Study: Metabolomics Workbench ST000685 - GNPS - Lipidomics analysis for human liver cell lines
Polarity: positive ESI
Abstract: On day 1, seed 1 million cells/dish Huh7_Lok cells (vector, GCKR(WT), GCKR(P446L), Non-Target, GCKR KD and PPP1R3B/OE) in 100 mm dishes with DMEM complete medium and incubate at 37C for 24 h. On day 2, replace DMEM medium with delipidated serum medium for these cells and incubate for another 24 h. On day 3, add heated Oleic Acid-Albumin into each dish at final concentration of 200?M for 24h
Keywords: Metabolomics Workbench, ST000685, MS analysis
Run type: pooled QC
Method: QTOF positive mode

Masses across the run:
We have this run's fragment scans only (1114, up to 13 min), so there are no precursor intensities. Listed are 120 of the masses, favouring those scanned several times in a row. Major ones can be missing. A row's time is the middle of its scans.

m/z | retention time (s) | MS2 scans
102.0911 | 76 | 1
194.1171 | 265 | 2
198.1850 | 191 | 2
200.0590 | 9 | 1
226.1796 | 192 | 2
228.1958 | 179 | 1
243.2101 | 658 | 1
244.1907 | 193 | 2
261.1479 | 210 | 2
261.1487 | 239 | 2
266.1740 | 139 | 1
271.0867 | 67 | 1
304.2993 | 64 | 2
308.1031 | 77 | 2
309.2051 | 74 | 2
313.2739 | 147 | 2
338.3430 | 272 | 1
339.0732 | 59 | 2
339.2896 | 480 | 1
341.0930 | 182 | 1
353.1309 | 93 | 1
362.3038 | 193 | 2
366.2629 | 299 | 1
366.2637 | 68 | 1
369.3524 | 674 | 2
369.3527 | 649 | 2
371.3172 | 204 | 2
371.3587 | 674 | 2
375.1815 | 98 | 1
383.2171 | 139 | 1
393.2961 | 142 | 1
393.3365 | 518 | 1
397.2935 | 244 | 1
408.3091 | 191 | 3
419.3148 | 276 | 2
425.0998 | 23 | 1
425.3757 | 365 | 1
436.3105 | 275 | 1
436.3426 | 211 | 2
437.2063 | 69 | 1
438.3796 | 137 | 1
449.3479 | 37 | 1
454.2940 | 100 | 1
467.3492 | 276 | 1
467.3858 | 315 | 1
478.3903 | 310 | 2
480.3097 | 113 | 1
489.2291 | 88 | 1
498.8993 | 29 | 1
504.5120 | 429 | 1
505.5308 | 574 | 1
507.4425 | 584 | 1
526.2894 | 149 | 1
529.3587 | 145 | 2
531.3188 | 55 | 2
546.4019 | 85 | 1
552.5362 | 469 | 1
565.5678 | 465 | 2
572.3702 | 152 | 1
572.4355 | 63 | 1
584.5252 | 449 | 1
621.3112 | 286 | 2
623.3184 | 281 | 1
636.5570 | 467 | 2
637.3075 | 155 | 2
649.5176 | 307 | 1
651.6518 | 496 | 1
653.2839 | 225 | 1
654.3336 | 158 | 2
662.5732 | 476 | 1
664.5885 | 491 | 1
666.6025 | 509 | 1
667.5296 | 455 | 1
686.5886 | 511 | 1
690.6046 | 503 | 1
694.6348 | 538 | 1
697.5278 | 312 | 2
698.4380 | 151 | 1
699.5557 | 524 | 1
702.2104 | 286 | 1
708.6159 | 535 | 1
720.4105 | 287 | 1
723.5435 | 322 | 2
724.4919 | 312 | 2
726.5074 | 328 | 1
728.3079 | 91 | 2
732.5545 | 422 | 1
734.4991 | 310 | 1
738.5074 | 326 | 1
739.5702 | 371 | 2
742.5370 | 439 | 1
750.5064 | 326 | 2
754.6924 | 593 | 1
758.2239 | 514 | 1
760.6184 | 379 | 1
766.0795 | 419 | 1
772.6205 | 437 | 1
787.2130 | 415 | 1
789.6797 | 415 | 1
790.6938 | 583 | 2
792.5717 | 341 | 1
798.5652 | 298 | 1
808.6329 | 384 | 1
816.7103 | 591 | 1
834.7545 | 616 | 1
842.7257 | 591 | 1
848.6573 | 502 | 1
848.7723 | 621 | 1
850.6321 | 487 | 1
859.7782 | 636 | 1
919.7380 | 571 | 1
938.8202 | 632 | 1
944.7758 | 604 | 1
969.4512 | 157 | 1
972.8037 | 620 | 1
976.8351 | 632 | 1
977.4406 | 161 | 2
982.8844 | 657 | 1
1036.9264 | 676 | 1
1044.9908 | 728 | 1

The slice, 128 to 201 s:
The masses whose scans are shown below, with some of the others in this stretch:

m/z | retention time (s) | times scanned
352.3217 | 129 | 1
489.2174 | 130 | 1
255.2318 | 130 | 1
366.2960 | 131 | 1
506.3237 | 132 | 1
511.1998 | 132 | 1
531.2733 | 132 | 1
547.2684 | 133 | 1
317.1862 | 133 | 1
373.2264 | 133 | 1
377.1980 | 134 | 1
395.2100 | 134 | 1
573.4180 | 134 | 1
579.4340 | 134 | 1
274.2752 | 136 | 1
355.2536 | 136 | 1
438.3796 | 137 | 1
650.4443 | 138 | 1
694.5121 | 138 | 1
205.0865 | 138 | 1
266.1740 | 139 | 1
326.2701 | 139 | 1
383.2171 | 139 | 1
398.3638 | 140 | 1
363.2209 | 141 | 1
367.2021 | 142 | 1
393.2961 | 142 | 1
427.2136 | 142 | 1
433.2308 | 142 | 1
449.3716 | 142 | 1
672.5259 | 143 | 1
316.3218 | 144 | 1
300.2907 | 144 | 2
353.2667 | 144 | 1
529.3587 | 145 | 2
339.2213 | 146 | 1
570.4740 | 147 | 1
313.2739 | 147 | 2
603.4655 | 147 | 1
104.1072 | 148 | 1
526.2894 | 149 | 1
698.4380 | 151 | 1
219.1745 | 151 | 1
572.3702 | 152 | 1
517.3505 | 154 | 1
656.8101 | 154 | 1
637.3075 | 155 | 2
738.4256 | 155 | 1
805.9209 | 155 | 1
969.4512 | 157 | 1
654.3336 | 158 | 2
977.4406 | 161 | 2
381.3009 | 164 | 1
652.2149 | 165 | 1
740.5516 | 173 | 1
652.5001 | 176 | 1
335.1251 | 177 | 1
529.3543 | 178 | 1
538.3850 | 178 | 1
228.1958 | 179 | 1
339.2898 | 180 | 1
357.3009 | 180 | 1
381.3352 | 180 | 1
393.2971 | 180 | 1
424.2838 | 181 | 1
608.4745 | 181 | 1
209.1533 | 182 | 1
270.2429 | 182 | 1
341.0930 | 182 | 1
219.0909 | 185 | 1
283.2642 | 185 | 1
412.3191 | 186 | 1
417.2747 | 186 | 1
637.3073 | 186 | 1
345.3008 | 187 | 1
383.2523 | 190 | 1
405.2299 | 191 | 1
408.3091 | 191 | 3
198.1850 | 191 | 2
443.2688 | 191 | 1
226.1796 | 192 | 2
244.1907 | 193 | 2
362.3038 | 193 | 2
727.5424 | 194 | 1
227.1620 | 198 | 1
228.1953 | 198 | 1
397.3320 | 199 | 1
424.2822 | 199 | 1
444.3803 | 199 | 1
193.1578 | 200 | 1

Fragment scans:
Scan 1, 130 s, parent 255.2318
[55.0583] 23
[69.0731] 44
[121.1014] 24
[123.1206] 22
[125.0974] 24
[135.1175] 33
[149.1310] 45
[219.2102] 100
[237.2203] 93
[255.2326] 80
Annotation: Ion C16H31O2+, likely [M+H]+ of C16H30O2; structure open. Likely class: Fatty Acyls.
Annotated peaks:
121.1014 C9H13+
135.1175 C10H15+
219.2102 C16H27+ (loss of 2 H2O)
237.2203 C16H29O+ (loss of H2O)
255.2326 C16H31O2+ precursor

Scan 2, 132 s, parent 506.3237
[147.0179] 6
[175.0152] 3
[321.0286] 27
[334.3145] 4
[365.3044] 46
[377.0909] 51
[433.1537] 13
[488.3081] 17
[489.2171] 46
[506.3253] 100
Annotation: [M+H]+ of LPE 20:2, C25H48NO7P (rule-based lipid annotation).
Annotated peaks:
175.0152 C6H8O4P+
365.3044 C23H41O3+ (loss of C2H8NO4P)
506.3253 C25H49NO7P+ precursor

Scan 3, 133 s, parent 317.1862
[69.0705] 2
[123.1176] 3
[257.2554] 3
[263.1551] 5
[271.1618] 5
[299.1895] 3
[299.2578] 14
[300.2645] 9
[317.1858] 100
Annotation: By mass alone: 123.1176 C9H15+, 69.0705 C5H9+.

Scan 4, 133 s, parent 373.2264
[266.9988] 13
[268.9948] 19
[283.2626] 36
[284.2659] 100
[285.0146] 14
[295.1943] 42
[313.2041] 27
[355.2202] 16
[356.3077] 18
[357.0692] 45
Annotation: Losses from the precursor: C2H4O2 to 313.2041.

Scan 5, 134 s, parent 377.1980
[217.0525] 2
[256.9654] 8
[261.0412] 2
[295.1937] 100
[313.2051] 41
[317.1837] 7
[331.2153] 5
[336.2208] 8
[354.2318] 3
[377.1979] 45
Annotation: Candidate ion formulas, none certain: C20H30N2O3P+, score 0.09.

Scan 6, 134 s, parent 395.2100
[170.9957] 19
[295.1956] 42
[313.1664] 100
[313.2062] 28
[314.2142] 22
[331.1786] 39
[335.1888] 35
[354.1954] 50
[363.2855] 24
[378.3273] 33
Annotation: Losses from the precursor: C2H4O2 to 335.1888.

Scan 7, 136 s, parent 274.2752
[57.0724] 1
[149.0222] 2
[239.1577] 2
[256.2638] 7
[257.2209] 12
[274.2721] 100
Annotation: Tentative composition C16H36NO2+.

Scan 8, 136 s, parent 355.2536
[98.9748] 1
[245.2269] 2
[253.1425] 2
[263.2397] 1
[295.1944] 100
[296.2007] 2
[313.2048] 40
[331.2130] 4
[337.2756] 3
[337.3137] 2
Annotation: Losses from the precursor: C3H6 to 313.2048. Candidate ion formulas, none certain: C18H35N4OS+, score 0.09.

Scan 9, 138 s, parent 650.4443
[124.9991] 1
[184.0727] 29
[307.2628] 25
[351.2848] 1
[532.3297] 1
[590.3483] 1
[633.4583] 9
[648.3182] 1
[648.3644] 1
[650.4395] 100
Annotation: Tentative composition C33H65NO9P+.
Annotated peaks:
184.0727 C5H15NO4P+
307.2628 C20H35O2+
650.4395 C33H65NO9P+ precursor

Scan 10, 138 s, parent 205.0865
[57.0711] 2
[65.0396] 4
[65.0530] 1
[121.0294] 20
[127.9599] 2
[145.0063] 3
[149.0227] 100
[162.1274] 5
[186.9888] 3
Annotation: [M+H-H2O]+ of C12H14O4, probably Monobutyl phthalate, CCCCOC(=O)c1ccccc1C(=O)O. This scan alone may not settle the call.
Ranked candidates for C12H14O4 [M+H-H2O]+:
Monobutyl phthalate, CCCCOC(=O)c1ccccc1C(=O)O (73%)
not listed (27%)
Annotated peaks:
149.0227 C8H5O3+ (piece *C(=O)c1ccccc1C(=O)O)

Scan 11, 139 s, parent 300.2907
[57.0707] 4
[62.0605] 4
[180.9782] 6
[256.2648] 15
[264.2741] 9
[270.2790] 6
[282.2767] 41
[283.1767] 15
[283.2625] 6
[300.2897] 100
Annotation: Ion C18H38NO2+, likely [M+H]+ of C18H37NO2; structure open.

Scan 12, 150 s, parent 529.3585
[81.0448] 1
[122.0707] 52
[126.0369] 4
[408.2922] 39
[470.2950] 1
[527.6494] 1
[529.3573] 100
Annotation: Ion C30H49N4O2S+, likely [M]+ of C30H49N4O2S; structure open. Likely class: Diazines.
Ranked candidates for C30H49N4O2S [M]+:
CCCCCCCCC=CCCCCCCCC(=O)OCCc1sc[n+](Cc2cnc(C)nc2N)c1C (in silico) (14%)
not listed (86%)
Annotated peaks:
122.0707 C6H8N3+
126.0369 C6H8NS+
408.2922 C24H42NO2S+ (loss of C6H7N3)
529.3573 C30H49N4O2S+ precursor

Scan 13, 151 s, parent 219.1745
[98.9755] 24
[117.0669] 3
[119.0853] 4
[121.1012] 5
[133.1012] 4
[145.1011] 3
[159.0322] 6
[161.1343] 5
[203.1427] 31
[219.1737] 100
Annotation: Ion formula C15H23O+; adduct and structure open.
Annotated peaks:
119.0853 C9H11+ (loss of C6H12O)
121.1012 C9H13+ (loss of C6H10O)
133.1012 C10H13+ (loss of C5H10O)
145.1011 C11H13+ (loss of C4H10O)
203.1427 C14H19O+ (loss of CH4)
219.1737 C15H23O+ precursor

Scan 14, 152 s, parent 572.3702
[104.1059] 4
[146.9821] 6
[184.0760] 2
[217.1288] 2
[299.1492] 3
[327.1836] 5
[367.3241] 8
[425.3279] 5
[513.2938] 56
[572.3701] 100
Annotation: Ion C28H56NNaO7P+, likely [M+Na]+ of C28H56NO7P; structure open. Likely class: Glycerophospholipids.
Annotated peaks:
104.1059 C5H14NO+
146.9821 C2H5NaO4P+
367.3241 C26H41N+•
513.2938 C25H47NaO7P+ (loss of C3H9N)
572.3701 C28H56NNaO7P+ precursor

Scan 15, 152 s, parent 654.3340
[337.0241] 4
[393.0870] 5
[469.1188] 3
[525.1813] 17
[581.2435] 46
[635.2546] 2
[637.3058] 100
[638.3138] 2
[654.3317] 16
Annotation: Tentatively CC(C)(C)c1ccc(OP2(=O)OCC3(CO2)COP(=O)(Oc2ccc(C(C)(C)C)cc2C(C)(C)C)OC3)c(C(C)(C)C)c1 (C33H50O8P2, [M+NH4]+).
Ranked candidates for C33H50O8P2 [M+NH4]+:
CC(C)(C)c1ccc(OP2(=O)OCC3(CO2)COP(=O)(Oc2ccc(C(C)(C)C)cc2C(C)(C)C)OC3)c(C(C)(C)C)c1 (63%)
not listed (37%)
Annotated peaks:
393.0870 C15H23O8P2+
525.1813 C25H35O8P2+ (loss of C8H19N)
581.2435 C29H43O8P2+ (loss of C4H11N)
637.3058 C33H51O8P2+ (loss of NH3)
654.3317 C33H54NO8P2+ precursor

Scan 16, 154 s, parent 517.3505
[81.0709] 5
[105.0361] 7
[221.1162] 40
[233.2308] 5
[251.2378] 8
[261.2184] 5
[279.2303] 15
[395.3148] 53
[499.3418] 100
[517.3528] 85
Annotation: Candidate ion formulas, none certain: C29H50NaO6+, score 0.79. Top candidate: [M+Na]+ of C29H50O6. Under C29H50NaO6+: fragments: 499.3418 C29H48NaO5+, 261.2184 C16H30NaO+, 251.2378 C17H31O+, 221.1162 C13H17O3+.

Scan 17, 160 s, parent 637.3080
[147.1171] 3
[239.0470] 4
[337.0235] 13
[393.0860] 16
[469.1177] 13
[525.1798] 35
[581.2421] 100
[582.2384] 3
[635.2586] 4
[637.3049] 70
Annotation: Elutes with scan 15, and together they fit one molecule, C33H50O8P2, as [M+NH4]+ there and [M+H]+ here. The ion is then C33H51O8P2+.
Annotated peaks:
393.0860 C15H23O8P2+
469.1177 C21H27O8P2+ (loss of C12H24)
525.1798 C25H35O8P2+ (loss of C8H16)
581.2421 C29H43O8P2+ (loss of C4H8)
637.3049 C33H51O8P2+ precursor

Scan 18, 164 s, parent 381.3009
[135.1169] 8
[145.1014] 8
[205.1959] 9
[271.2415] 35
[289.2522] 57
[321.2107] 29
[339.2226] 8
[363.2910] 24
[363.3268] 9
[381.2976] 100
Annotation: Ion C23H41O4+, likely [M+H]+ of C23H40O4; structure open.
Annotated peaks:
135.1169 C10H15+
145.1014 C11H13+
205.1959 C15H25+ (loss of C8H16O4)
271.2415 C20H31+
289.2522 C20H33O+ (loss of C3H8O3)
363.2910 C23H39O3+ (loss of H2O)
381.2976 C23H41O4+ precursor

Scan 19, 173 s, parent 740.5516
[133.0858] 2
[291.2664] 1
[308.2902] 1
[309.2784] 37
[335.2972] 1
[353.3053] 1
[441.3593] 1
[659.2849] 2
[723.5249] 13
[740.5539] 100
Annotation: Ion C38H78NO12+, likely [M+NH4]+ of C38H74O12; structure open.
Ranked candidates for C38H74O12 [M+NH4]+:
CCCCCCCCC=CCCCCCCCC(=O)OCCOCCOCCOCCOCCOCCOCCOCCOCCOCCO (in silico) (22%)
not listed (78%)
Annotated peaks:
133.0858 C6H13O3+
309.2784 C20H37O2+
723.5249 C38H75O12+ (loss of NH3)
740.5539 C38H78NO12+ precursor

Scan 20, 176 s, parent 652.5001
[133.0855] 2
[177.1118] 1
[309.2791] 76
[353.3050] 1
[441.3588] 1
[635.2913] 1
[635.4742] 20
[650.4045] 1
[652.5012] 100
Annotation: Ion C34H70NO10+, likely [M+NH4]+ of C34H66O10; structure open.
Ranked candidates for C34H66O10 [M+NH4]+:
CCCCCCCCC=CCCCCCCCC(=O)OCCOCCOCCOCCOCCOCCOCCOCCO (46%)
not listed (54%)
Annotated peaks:
309.2791 C20H37O2+
635.4742 C34H67O10+ (loss of NH3)
652.5012 C34H70NO10+ precursor

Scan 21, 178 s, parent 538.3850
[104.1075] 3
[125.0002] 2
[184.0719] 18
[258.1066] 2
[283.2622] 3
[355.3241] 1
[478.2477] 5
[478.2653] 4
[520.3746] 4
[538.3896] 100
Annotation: lysophosphatidylcholine; LPC 19:0; C27H56NO7P; [M+H]+.
Annotated peaks:
104.1075 C5H14NO+
125.0002 C2H6O4P+
184.0719 C5H15NO4P+
283.2622 C18H35O2+
520.3746 C27H55NO6P+ (loss of H2O)
538.3896 C27H57NO7P+ precursor

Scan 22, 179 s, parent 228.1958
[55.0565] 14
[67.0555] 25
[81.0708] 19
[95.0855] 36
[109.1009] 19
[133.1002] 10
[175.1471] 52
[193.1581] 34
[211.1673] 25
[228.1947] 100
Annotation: Ion formula C13H26NO2+; adduct and structure open. Likely class: Fatty Acyls.
Annotated peaks:
95.0855 C7H11+ (loss of C6H15NO2)
109.1009 C8H13+ (loss of C5H13NO2)
133.1002 C10H13+
175.1471 C13H19+ (loss of 2 H2O + NH3)
193.1581 C13H21O+ (loss of H2O + NH3)
228.1947 C13H26NO2+ precursor

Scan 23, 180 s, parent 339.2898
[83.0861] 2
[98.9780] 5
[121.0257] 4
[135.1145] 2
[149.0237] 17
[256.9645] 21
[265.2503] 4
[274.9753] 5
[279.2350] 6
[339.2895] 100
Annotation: Tentative composition C21H39O3+. May be an in-source fragment.

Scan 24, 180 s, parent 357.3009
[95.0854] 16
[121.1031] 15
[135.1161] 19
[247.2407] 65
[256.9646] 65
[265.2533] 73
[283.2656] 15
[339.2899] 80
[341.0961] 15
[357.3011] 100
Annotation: Tentative: MG 18:1 (C21H40O4, [M+H]+). The chain is known only by its carbons and double bonds. (monoacylglycerol).
Annotated peaks:
95.0854 C7H11+
135.1161 C10H15+
247.2407 C18H31+
265.2533 C18H33O+ (loss of C3H8O3)
339.2899 C21H39O3+ (loss of H2O)
357.3011 C21H41O4+ precursor

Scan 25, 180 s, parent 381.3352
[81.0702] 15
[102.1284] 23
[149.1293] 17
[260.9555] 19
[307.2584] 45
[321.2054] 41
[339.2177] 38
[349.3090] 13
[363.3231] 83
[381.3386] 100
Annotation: Losses from the precursor: H2O to 363.3231, CH4O to 349.3090. By mass alone: 102.1284 C6H16N+, 81.0702 C6H9+.

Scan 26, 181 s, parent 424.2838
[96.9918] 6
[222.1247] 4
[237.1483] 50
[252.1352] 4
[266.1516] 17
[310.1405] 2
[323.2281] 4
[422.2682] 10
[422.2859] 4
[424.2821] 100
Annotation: Candidate ion formulas, none certain: C20H43NO6P+, score 0.42.

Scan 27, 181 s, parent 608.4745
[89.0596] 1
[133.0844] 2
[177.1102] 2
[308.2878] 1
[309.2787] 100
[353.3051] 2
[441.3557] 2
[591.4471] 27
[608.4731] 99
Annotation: Ion C32H66NO9+, likely [M+NH4]+ of C32H62O9; structure open. Likely class: Fatty Acyls.
Ranked candidates for C32H62O9 [M+NH4]+:
CCCCCCCCC=CCCCCCCCC(=O)OCCOCCOCCOCCOCCOCCOCCO (in silico) (16%)
not listed (84%)
Annotated peaks:
309.2787 C20H37O2+
591.4471 C32H63O9+ (loss of NH3)
608.4731 C32H66NO9+ precursor

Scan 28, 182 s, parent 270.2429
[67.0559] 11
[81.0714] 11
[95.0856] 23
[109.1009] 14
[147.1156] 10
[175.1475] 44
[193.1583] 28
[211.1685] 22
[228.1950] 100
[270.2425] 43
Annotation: Ion formula C16H32NO2+; adduct and structure open.
Annotated peaks:
95.0856 C7H11+ (loss of C9H21NO2)
109.1009 C8H13+ (loss of C8H19NO2)
175.1475 C13H19+
193.1583 C13H21O+
211.1685 C13H23O2+ (loss of C3H9N)
228.1950 C13H26NO2+ (loss of C3H6)
270.2425 C16H32NO2+ precursor

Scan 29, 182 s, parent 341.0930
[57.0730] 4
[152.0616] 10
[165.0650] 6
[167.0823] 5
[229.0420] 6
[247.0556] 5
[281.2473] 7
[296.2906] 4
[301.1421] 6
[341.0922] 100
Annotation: [M+H]+ of C19H17O4P; a weak lead is Diphenylcresyl phosphate, Cc1ccccc1OP(=O)(Oc1ccccc1)Oc1ccccc1 or something close to it.

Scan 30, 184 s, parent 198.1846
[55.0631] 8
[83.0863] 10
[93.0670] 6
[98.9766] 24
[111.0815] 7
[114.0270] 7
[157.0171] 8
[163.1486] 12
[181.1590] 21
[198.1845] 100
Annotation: Ion formula C12H24NO+; adduct and structure open. This scan alone may not settle the call.

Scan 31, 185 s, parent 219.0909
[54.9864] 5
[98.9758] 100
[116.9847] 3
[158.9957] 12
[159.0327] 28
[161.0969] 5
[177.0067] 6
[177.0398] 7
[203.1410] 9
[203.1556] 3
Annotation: Likely metal adduct ion.

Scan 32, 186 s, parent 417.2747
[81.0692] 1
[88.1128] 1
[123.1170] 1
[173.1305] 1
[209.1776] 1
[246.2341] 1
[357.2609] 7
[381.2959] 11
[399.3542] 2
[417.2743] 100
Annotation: Losses from the precursor: HCl to 381.2959. By mass alone: 123.1170 C9H15+, 88.1128 C5H14N+, 81.0692 C6H9+.

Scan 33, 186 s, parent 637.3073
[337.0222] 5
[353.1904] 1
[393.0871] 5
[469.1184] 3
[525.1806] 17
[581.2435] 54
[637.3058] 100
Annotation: Tentative composition C33H51O8P2+. Another ion of the same compound would help confirm this.
Annotated peaks:
337.0222 C11H15O8P2+
393.0871 C15H23O8P2+
469.1184 C21H27O8P2+ (loss of C12H24)
525.1806 C25H35O8P2+ (loss of C8H16)
581.2435 C29H43O8P2+ (loss of C4H8)
637.3058 C33H51O8P2+ precursor

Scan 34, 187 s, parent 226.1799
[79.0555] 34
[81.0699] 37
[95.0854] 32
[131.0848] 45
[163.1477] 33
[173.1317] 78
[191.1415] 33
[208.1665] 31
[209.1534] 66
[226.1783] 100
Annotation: Ion formula C13H24NO2+; adduct and structure open.
Annotated peaks:
81.0699 C6H9+ (loss of C7H15NO2)
95.0854 C7H11+ (loss of C6H13NO2)
131.0848 C10H11+
163.1477 C12H19+ (loss of CH5NO2)
173.1317 C13H17+ (loss of 2 H2O + NH3)
209.1534 C13H21O2+ (loss of NH3)
226.1783 C13H24NO2+ precursor

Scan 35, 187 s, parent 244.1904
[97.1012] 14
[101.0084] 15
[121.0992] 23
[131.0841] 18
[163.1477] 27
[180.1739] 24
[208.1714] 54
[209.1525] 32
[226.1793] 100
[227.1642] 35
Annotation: Ion C13H26NO3+, likely [M+H]+ of C13H25NO3; structure open.
Ranked candidates for C13H25NO3 [M+H]+:
N-Undecanoylglycine, CCCCCCCCCCC(=O)NCC(=O)O (21%)
not listed (79%)
Annotated peaks:
97.1012 C7H13+ (loss of C6H13NO3)
163.1477 C12H19+
180.1739 C12H22N+ (loss of CH2O2 + H2O)
209.1525 C13H21O2+ (loss of H2O + NH3)
226.1793 C13H24NO2+ (loss of H2O)
227.1642 C13H23O3+ (loss of NH3)

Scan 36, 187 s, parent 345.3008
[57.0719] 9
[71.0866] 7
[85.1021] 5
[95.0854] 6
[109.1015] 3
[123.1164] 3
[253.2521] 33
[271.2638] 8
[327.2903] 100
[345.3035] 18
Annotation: Ion formula C20H41O4+; adduct and structure open. Likely class: Glycerolipids.
Annotated peaks:
95.0854 C7H11+
253.2521 C17H33O+ (loss of C3H8O3)
271.2638 C17H35O2+ (loss of C3H6O2)
327.2903 C20H39O3+ (loss of H2O)
345.3035 C20H41O4+ precursor

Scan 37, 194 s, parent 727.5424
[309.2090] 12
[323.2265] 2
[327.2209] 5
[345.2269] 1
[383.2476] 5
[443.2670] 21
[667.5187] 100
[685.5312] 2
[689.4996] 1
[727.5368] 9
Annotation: Losses from the precursor: C2H4O2 to 667.5187. Candidate ion formulas, none certain: C38H81O8P2+, score 0.15.

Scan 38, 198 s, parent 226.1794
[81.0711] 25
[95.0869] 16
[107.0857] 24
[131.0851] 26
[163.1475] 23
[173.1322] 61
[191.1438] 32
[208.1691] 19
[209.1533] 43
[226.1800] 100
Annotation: Elutes with scan 35, and together they fit one molecule, C13H25NO3, as [M+H]+ there and [M+H-H2O]+ here. The ion is then C13H24NO2+.
Annotated peaks:
107.0857 C8H11+ (loss of C5H13NO2)
131.0851 C10H11+
163.1475 C12H19+ (loss of CH5NO2)
173.1322 C13H17+ (loss of 2 H2O + NH3)
191.1438 C13H19O+ (loss of H2O + NH3)
208.1691 C13H22NO+ (loss of H2O)
209.1533 C13H21O2+ (loss of NH3)
226.1800 C13H24NO2+ precursor

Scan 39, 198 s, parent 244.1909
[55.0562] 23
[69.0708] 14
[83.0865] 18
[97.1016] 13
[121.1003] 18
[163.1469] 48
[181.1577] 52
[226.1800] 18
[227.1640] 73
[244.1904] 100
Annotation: Ion formula C13H26NO3+; adduct and structure open.
Ranked candidates for C13H25NO3 [M+H]+:
13-amino-13-oxotridecanoic acid, NC(=O)CCCCCCCCCCCC(=O)O (in silico) (11%)
not listed (89%)
Annotated peaks:
97.1016 C7H13+ (loss of C6H13NO3)
121.1003 C9H13+
181.1577 C12H21O+ (loss of CH5NO2)
226.1800 C13H24NO2+ (loss of H2O)
227.1640 C13H23O3+ (loss of NH3)
244.1904 C13H26NO3+ precursor

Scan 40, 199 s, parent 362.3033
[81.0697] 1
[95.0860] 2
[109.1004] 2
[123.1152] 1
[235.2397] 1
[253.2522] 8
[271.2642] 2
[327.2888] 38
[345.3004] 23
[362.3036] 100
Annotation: Tentative composition C21H41NNaO2+. Another ion of the same compound would help confirm this.
Annotated peaks:
95.0860 C7H11+
109.1004 C8H13+
253.2522 C17H33O+ (loss of C4H8NNaO)
271.2642 C17H35O2+ (loss of C4H6NNa)
362.3036 C21H41NNaO2+ precursor

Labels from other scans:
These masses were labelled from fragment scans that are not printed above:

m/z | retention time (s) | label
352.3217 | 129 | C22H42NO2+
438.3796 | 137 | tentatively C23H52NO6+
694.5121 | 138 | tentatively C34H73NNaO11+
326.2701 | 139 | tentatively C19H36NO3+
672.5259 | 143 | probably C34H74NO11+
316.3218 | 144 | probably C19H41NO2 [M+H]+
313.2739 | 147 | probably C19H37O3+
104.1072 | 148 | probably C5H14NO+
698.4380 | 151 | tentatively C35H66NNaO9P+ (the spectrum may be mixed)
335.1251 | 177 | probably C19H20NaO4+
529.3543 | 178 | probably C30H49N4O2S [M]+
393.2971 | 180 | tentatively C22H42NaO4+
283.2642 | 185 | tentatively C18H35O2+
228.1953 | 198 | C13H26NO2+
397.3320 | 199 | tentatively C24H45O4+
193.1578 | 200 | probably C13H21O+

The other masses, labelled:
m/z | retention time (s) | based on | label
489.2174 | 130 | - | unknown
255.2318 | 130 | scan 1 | probably C16H30O2 [M+H]+
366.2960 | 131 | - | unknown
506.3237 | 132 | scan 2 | LPE 20:2, C25H48NO7P [M+H]+
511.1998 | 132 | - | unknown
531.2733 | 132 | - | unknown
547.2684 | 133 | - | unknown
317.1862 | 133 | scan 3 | unknown
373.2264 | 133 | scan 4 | unknown
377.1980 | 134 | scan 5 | unknown
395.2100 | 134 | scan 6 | unknown
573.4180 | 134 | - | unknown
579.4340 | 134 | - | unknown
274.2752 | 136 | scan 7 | tentatively C16H36NO2+
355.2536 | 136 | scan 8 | unknown
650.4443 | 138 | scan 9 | tentatively C33H65NO9P+
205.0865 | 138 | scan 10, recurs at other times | likely Monobutyl phthalate, C12H14O4 [M+H-H2O]+, usually a lab contaminant (perhaps background, or a peak's tail)
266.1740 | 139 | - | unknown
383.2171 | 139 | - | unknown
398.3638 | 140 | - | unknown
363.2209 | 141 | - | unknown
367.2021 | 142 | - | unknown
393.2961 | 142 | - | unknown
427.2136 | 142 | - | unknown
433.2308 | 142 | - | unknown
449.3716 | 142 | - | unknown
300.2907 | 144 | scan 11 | probably C18H37NO2 [M+H]+
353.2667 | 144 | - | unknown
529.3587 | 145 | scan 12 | probably C30H49N4O2S [M]+
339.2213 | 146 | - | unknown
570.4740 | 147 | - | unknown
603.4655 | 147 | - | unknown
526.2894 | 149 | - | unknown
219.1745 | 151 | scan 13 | C15H23O+
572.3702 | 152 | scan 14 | probably C28H56NO7P [M+Na]+
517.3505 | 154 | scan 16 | unknown
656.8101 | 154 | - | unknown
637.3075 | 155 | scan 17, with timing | probably [M+H]+ of the molecule that gives 654.3336 (C33H50O8P2), usually a lab contaminant
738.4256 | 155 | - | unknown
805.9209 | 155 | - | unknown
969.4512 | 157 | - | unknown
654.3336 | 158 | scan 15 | tentatively CC(C)(C)c1ccc(OP2(=O)OCC3(CO2)COP(=O)(Oc2ccc(C(C)(C)C)cc2C(C)(C)C)OC3)c(C(C)(C)C)c1, C33H50O8P2 [M+NH4]+, usually a lab contaminant
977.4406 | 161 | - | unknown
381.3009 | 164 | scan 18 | probably C23H40O4 [M+H]+
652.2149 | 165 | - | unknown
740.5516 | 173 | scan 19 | probably C38H74O12 [M+NH4]+, in a PEG-type series, so probably a contaminant
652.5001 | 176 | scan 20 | probably C34H66O10 [M+NH4]+, in a PEG-type series, so probably a contaminant
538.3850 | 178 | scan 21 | LPC 19:0, C27H56NO7P [M+H]+
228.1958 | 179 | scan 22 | C13H26NO2+
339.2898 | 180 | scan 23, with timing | probably [M+H-H2O]+ of the molecule that gives 357.3009 (tentatively MG 18:1 or an isomer)
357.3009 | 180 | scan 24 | tentatively MG 18:1 or an isomer, C21H40O4 [M+H]+
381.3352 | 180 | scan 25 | unknown
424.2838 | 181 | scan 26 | unknown
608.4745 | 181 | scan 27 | probably C32H62O9 [M+NH4]+, in a PEG-type series, so probably a contaminant
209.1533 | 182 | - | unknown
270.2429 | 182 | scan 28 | C16H32NO2+
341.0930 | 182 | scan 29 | tentatively Diphenylcresyl phosphate or an isomer, C19H17O4P [M+H]+, usually a lab contaminant
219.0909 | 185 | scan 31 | probably a metal adduct ion
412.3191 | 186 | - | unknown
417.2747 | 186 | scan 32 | unknown
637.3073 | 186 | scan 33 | tentatively C33H51O8P2+
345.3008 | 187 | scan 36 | C20H41O4+
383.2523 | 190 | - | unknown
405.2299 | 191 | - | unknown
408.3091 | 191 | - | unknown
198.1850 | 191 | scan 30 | probably C12H24NO+
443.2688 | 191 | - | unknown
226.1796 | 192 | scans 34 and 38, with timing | probably [M+H-H2O]+ of the molecule that gives 244.1907 (C13H25NO3)
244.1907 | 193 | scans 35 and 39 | probably C13H25NO3 [M+H]+
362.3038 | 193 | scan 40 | tentatively C21H41NNaO2+
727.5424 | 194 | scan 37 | unknown
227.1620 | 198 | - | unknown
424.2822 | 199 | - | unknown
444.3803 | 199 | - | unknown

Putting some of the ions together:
- At 158 s, 2 masses probably come from one molecule, tentatively CC(C)(C)c1ccc(OP2(=O)OCC3(CO2)COP(=O)(Oc2ccc(C(C)(C)C)cc2C(C)(C)C)OC3)c(C(C)(C)C)c1 (C33H50O8P2), usually a lab contaminant: 654.3336 [M+NH4]+ and 637.3075 [M+H]+.
- At 180 s, 2 masses probably come from one molecule, tentatively MG 18:1 or an isomer (C21H40O4): 357.3009 [M+H]+ and 339.2898 [M+H-H2O]+.
- At 193 s, 2 masses probably come from one molecule, C13H25NO3: 244.1907 [M+H]+ and 226.1796 [M+H-H2O]+.